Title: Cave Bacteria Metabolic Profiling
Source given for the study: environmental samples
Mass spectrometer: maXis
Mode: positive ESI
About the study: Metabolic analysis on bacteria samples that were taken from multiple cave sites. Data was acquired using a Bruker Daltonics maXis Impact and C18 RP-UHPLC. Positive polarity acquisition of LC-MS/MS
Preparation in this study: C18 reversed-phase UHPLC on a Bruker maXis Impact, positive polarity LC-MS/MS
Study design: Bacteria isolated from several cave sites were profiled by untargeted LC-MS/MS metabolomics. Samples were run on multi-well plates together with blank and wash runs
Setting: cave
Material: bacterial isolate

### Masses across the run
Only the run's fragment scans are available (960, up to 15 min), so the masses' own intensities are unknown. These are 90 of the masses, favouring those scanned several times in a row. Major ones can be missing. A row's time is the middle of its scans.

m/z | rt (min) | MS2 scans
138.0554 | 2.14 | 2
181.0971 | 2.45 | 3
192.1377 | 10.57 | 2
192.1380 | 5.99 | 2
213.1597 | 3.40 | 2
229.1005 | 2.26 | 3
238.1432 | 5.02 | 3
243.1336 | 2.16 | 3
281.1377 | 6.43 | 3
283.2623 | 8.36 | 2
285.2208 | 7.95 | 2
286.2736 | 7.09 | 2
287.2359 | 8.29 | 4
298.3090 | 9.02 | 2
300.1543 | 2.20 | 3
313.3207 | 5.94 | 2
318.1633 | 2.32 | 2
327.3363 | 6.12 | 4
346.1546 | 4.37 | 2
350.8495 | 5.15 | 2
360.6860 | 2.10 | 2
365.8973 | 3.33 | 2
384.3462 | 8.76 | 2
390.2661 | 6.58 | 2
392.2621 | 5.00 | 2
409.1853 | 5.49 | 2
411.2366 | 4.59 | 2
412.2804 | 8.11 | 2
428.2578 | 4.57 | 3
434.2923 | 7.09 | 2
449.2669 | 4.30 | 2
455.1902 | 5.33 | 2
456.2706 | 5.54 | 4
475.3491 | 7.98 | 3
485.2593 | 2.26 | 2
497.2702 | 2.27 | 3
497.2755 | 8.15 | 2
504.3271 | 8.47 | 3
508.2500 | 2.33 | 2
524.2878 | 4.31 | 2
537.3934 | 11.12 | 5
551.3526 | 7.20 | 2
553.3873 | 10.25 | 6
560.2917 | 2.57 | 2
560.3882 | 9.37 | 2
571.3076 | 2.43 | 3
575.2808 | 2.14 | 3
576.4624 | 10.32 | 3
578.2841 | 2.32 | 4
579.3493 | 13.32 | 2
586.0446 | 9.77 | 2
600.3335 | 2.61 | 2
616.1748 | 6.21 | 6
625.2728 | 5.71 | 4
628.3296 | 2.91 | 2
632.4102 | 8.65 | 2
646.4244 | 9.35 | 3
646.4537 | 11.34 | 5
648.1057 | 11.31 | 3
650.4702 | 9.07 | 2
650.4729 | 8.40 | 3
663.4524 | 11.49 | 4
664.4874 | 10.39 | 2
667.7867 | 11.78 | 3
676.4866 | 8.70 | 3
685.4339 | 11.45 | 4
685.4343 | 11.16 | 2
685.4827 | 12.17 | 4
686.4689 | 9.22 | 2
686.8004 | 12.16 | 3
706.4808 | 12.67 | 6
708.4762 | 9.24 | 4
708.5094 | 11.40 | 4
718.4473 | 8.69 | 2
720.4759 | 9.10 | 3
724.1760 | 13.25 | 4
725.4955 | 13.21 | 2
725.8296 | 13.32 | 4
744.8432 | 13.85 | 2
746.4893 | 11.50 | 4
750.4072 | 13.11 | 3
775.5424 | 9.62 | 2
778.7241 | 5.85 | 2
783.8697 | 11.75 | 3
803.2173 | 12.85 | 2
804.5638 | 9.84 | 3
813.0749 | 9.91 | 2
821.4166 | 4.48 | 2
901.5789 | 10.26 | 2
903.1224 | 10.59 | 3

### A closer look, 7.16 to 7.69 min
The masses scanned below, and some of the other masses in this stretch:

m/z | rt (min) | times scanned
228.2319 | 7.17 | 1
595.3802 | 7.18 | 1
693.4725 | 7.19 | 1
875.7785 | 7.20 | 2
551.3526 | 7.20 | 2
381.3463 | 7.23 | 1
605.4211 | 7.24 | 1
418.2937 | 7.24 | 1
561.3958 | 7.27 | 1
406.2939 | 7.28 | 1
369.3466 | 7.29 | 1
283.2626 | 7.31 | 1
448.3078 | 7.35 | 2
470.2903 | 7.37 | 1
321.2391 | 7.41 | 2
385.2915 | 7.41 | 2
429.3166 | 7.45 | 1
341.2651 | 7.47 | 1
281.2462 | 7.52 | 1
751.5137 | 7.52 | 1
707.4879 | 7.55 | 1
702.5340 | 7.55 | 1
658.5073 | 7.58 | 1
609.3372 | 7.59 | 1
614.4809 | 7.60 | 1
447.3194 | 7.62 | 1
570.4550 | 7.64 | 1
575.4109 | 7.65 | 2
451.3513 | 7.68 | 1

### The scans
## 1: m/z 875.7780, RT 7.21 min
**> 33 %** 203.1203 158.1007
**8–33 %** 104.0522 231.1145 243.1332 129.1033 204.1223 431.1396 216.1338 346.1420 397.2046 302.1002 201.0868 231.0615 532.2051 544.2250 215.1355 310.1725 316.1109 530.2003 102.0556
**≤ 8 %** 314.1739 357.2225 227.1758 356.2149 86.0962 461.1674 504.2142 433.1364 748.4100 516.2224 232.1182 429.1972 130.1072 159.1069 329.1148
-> By mass alone: 102.0556 C4H8NO2+, 86.0962 C5H12N+. No confident formula. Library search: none.

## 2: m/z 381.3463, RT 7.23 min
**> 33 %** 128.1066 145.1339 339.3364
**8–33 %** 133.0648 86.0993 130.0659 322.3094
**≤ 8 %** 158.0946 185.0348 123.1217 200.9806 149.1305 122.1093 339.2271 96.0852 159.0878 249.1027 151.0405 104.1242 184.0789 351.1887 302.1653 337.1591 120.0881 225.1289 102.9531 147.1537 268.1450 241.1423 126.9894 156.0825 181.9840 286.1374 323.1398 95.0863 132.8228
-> Losses from the precursor: C2H2O to 339.3364. By mass alone: 95.0863 C7H11+. Formula candidates: C23H45N2O2+ 0.44. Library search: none.

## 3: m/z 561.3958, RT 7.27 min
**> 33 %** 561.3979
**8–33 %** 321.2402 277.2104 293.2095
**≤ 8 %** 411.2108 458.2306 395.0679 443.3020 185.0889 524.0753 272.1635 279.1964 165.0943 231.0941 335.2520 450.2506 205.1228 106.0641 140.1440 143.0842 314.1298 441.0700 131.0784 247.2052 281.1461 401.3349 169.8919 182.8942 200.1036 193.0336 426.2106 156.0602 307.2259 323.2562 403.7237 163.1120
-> Best ion formula, uncertain: C28H58NaO9+. Another ion of the same compound would help confirm this.

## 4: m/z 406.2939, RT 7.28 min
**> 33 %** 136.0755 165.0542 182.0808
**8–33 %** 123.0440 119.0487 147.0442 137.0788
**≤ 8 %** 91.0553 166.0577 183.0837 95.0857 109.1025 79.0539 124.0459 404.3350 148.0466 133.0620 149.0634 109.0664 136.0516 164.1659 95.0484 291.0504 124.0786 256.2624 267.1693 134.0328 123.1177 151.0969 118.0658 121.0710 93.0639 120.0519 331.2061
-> Putatively Tyr-C15:0 (C24H39NO4, [M+H]+): CCCCCCCCCCCCCCC(=O)NC(Cc1ccc(O)cc1)C(=O)O Branching and double-bond position are not determined by this spectrum. Compound class: Carboxylic acids and derivatives.
Peak formulas, by exact mass: 91.0553: C7H7+; 95.0484: C6H7O+; 95.0857: C7H11+; 109.1025: C8H13+; 119.0487: C8H7O+; 123.0440: C7H7O2+; 136.0755: C8H10NO+; 147.0442: C9H7O2+; 165.0542: C9H9O3+; 182.0808: C9H12NO3+

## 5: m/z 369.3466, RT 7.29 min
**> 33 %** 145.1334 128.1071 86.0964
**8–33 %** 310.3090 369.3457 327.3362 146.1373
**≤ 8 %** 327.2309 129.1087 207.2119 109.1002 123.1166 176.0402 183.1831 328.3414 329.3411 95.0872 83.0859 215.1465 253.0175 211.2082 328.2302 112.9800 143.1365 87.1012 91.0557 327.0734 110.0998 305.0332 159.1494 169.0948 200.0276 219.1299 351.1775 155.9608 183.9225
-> C22H45N2O2+; most likely C22H44N2O2 as [M+H]+. No structure assigned. Likely class: Carboximidic acids and derivatives.
Peak formulas, by exact mass: 83.0859: C6H11+; 86.0964: C5H12N+; 95.0872: C7H11+; 109.1002: C8H13+; 123.1166: C9H15+; 128.1071: C7H14NO+; 145.1334: C7H17N2O+; 207.2119: C15H27+; 310.3090: C20H40NO+ (loss of C2H5NO); 327.3362: C20H43N2O+ (loss of C2H2O); 329.3411: C21H45O2+ (loss of CN2); 369.3457: precursor
Candidates for C22H44N2O2 [M+H]+, with the chance of each: CCCCCCCCCCCCCCC(=O)NCCCCCNC(C)=O (in silico) 0.13; none of these 0.87

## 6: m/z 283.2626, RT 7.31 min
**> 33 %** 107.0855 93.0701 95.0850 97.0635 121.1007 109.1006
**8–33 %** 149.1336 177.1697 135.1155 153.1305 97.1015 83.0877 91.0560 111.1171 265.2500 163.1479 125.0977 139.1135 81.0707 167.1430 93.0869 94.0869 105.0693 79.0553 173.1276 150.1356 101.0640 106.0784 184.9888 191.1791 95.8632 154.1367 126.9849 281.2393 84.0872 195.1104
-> C18H35O2+; most likely C18H34O2 as [M+H]+. No structure assigned.
Peak formulas, by exact mass: 79.0553: C6H7+; 81.0707: C6H9+; 91.0560: C7H7+; 93.0701: C7H9+; 95.0850: C7H11+; 97.0635: C6H9O+; 97.1015: C7H13+; 105.0693: C8H9+; 107.0855: C8H11+; 109.1006: C8H13+; 111.1171: C8H15+; 121.1007: C9H13+; 125.0977: C8H13O+; 135.1155: C10H15+; 139.1135: C9H15O+; 149.1336: C11H17+; 167.1430: C11H19O+; 265.2500: C18H33O+ (loss of H2O)

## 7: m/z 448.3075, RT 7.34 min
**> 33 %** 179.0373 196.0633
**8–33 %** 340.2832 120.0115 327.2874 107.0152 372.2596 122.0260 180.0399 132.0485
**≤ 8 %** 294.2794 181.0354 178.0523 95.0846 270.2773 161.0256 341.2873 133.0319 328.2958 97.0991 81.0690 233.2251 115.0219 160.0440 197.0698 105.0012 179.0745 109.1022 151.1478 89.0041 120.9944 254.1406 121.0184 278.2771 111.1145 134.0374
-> Best ion formula, uncertain: C23H46NO5S+. Another ion of the same compound would help confirm this.
Peak formulas, by exact mass: 95.0846: C7H11+; 107.0152: C3H7O2S+; 120.0115: C3H6NO2S+; 122.0260: C3H8NO2S+; 132.0485: C5H10NOS+; 133.0319: C5H9O2S+; 161.0256: C6H9O3S+; 178.0523: C6H12NO3S+; 179.0373: C6H11O4S+; 196.0633: C6H14NO4S+; 270.2773: C17H36NO+; 294.2794: C19H36NO+; 327.2874: C20H39O3+; 340.2832: C20H38NO3+; 372.2596: C20H38NO3S+ (loss of C3H8O2)

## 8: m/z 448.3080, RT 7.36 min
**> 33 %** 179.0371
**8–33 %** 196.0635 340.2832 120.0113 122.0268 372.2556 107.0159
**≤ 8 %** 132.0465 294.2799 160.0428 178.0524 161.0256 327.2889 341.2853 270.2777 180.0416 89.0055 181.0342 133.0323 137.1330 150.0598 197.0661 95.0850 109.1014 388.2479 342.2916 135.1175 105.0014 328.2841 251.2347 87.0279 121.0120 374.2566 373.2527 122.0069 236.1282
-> Best ion formula, uncertain: C23H46NO5S+. Another ion of the same compound would help confirm this.
Peak formulas, by exact mass: 89.0055: C3H5OS+; 107.0159: C3H7O2S+; 120.0113: C3H6NO2S+; 122.0268: C3H8NO2S+; 132.0465: C5H10NOS+; 160.0428: C6H10NO2S+; 161.0256: C6H9O3S+; 178.0524: C6H12NO3S+; 179.0371: C6H11O4S+; 196.0635: C6H14NO4S+; 270.2777: C17H36NO+; 294.2799: C19H36NO+; 327.2889: C20H39O3+; 340.2832: C20H38NO3+; 372.2556: C20H38NO3S+ (loss of C3H8O2)

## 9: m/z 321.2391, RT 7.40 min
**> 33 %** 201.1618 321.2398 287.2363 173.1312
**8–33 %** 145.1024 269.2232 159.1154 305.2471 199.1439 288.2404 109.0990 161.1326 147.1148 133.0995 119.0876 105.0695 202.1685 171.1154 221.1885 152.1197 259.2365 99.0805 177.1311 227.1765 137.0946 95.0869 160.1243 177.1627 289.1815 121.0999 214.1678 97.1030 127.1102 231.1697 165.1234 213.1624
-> Best ion formula, uncertain: C20H33O3+. This scan alone may not settle the call.
Peak formulas, by exact mass: 95.0869: C7H11+; 99.0805: C6H11O+; 105.0695: C8H9+; 121.0999: C9H13+; 127.1102: C8H15O+; 133.0995: C10H13+; 137.0946: C9H13O+; 145.1024: C11H13+; 147.1148: C11H15+; 159.1154: C12H15+; 161.1326: C12H17+; 171.1154: C13H15+; 173.1312: C13H17+; 177.1627: C13H21+; 201.1618: C15H21+; 221.1885: C15H25O+; 321.2398: precursor

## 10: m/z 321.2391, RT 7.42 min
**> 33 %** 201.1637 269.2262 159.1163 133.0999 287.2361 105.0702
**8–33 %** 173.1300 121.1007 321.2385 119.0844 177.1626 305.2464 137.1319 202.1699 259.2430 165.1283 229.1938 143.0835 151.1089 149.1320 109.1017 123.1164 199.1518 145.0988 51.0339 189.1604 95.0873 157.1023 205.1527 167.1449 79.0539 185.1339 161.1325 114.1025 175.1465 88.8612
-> Best ion formula, uncertain: C20H33O3+.
Peak formulas, by exact mass: 79.0539: C6H7+; 95.0873: C7H11+; 105.0702: C8H9+; 109.1017: C8H13+; 119.0844: C9H11+; 121.1007: C9H13+; 123.1164: C9H15+; 133.0999: C10H13+; 137.1319: C10H17+; 143.0835: C11H11+; 149.1320: C11H17+; 157.1023: C12H13+; 159.1163: C12H15+; 161.1325: C12H17+; 165.1283: C11H17O+; 167.1449: C11H19O+; 175.1465: C13H19+; 177.1626: C13H21+; 201.1637: C15H21+; 229.1938: C17H25+ (loss of C3H8O3); 259.2430: C19H31+ (loss of CH2O3); 321.2385: precursor

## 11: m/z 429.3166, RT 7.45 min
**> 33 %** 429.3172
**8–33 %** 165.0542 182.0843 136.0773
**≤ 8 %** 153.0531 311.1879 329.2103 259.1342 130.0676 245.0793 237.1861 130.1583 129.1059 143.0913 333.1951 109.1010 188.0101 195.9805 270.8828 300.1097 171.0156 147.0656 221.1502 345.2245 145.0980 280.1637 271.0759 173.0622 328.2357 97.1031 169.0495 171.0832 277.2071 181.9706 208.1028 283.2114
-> By mass alone: 130.1583 C8H20N+. No confident formula. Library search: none.

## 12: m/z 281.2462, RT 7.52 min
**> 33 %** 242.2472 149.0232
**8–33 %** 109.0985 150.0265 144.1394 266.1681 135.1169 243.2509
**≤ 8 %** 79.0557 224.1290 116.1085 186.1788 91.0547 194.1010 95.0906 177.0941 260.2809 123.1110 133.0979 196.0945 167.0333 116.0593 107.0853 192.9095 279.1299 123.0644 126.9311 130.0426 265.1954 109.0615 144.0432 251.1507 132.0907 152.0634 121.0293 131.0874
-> Best ion formula, uncertain: C18H33O2+. This scan alone may not settle the call. Some main peaks are unassigned, so the spectrum may be mixed.

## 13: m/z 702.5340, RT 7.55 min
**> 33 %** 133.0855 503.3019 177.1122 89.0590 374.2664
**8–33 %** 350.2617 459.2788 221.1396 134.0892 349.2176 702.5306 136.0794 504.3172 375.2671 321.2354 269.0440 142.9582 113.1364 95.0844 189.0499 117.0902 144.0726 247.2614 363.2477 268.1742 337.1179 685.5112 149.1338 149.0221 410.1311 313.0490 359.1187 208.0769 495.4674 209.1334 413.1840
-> Losses from the precursor: NH3 to 685.5112. By mass alone: 149.1338 C11H17+, 89.0590 C4H9O2+. No confident formula. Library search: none.

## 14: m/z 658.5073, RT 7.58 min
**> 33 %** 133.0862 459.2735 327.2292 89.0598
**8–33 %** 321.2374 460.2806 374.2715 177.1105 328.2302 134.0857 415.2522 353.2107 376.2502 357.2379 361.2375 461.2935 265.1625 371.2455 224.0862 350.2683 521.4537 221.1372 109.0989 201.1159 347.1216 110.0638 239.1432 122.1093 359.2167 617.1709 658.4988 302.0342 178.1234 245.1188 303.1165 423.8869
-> Best ion formula, uncertain: C33H72NO11+. This scan alone may not settle the call.
Peak formulas, by exact mass: 89.0598: C4H9O2+; 133.0862: C6H13O3+; 177.1105: C8H17O4+; 178.1234: C11H16NO+; 221.1372: C10H21O5+; 239.1432: C17H19O+; 245.1188: C15H17O3+; 265.1625: C12H25O6+; 327.2292: C22H31O2+; 328.2302: C21H30NO2+; 350.2683: C21H36NO3+; 357.2379: C23H33O3+; 361.2375: C22H33O4+; 415.2522: C18H39O10+

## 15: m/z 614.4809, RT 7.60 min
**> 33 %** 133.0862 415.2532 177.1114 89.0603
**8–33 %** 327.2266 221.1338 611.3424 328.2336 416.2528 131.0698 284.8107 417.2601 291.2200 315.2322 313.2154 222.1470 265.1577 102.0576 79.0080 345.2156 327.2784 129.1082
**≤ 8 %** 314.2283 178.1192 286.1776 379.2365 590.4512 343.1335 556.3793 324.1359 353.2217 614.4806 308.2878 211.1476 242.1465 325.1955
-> Best ion formula, uncertain: C31H68NO10+. This scan alone may not settle the call.
Peak formulas, by exact mass: 89.0603: C4H9O2+; 131.0698: C6H11O3+; 133.0862: C6H13O3+; 177.1114: C8H17O4+; 211.1476: C16H19+; 221.1338: C17H17+; 222.1470: C13H20NO2+; 265.1577: C19H21O+; 313.2154: C21H29O2+; 315.2322: C21H31O2+; 415.2532: C18H39O10+; 416.2528: C17H38NO10+; 614.4806: precursor
Candidates for C31H64O10 [M+NH4]+, with the chance of each: CCCCCCCCCCCCCOCCOCCOCCOCCOCCOCCOCCOCCOCCO 0.19; CC(C)CCCCCCCCCCOCCOCCOCCOCCOCCOCCOCCOCCOCCO 0.03; none of these 0.78

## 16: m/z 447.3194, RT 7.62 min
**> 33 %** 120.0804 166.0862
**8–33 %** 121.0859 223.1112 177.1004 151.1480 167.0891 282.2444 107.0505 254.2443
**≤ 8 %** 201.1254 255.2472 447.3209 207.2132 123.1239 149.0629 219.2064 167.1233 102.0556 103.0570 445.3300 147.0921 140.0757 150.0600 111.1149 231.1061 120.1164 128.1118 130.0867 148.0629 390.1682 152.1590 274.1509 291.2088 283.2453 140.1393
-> Best ion formula, uncertain: C26H43N2O4+. Likely class: Carboxylic acids and derivatives.
Peak formulas, by exact mass: 102.0556: C4H8NO2+; 107.0505: C7H7O+; 111.1149: C8H15+; 120.0804: C8H10N+; 147.0921: C9H11N2+; 151.1480: C11H19+; 166.0862: C9H12NO2+; 177.1004: C10H13N2O+; 219.2064: C11H27N2O2+; 223.1112: C16H15O+; 282.2444: C17H32NO2+; 447.3209: precursor

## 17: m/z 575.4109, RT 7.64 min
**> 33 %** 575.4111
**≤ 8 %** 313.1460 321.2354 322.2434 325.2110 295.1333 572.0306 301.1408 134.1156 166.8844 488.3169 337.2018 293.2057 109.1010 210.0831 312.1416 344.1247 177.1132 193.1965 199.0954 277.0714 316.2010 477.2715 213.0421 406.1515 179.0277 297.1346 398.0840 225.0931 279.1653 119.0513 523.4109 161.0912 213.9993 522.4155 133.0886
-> Best ion formula, uncertain: C29H60NaO9+. Another ion of the same compound would help confirm this.

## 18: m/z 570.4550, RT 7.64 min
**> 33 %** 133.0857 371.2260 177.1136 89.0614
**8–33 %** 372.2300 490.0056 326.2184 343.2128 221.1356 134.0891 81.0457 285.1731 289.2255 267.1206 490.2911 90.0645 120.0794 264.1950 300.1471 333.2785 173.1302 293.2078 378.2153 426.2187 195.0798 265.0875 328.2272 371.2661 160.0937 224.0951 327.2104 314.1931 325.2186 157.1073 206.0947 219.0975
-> C29H64NO9+; most likely C29H60O9 as [M+NH4]+. No structure assigned. This scan alone may not settle the call.
Peak formulas, by exact mass: 89.0614: C4H9O2+; 133.0857: C6H13O3+; 177.1136: C8H17O4+; 221.1356: C10H21O5+; 264.1950: C16H26NO2+; 293.2078: C18H29O3+; 325.2186: C15H33O7+; 326.2184: C14H32NO7+; 371.2260: C16H35O9+
Candidates for C29H60O9 [M+NH4]+, with the chance of each: CCCCCCCCCCCC(C)OCCOCCOCCOCCOCCOCCOCCOCCO 0.20; CCCCCCCCCCCCCOCCOCCOCCOCCOCCOCCOCCOCCO 0.13; none of these 0.67

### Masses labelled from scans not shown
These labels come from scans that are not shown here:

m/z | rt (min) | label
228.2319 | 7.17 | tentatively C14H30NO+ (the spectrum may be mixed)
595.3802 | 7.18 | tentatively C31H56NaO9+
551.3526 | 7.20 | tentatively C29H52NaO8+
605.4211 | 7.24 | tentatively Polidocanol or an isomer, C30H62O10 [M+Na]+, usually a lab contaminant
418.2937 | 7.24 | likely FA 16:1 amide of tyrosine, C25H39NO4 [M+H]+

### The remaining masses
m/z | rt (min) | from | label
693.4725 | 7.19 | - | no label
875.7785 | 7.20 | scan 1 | no label
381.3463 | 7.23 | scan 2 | no label
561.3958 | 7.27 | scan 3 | tentatively C28H58NaO9+
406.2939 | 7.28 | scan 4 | putatively Tyr-C15:0 or an isomer, C24H39NO4 [M+H]+
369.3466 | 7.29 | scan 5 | probably C22H44N2O2 [M+H]+
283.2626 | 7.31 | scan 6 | probably C18H34O2 [M+H]+
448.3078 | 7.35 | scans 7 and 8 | tentatively C23H46NO5S+
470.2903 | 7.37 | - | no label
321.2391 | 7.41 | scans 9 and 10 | tentatively C20H33O3+
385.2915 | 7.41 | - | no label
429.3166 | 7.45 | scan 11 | no label
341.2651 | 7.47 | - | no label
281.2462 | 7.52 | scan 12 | tentatively C18H33O2+ (the spectrum may be mixed)
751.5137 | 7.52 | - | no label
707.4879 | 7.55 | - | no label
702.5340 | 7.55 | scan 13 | no label
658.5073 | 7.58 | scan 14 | tentatively C33H72NO11+
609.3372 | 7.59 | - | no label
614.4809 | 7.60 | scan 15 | tentatively C31H68NO10+
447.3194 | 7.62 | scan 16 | tentatively C26H43N2O4+
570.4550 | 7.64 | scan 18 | probably C29H60O9 [M+NH4]+
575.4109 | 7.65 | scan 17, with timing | probably [M+Na]+ of the molecule that gives 570.4550 (C29H60O9)
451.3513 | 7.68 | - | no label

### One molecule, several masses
- At 7.64 min, 2 masses probably come from one molecule, C29H60O9: 570.4550 [M+NH4]+ and 575.4109 [M+Na]+.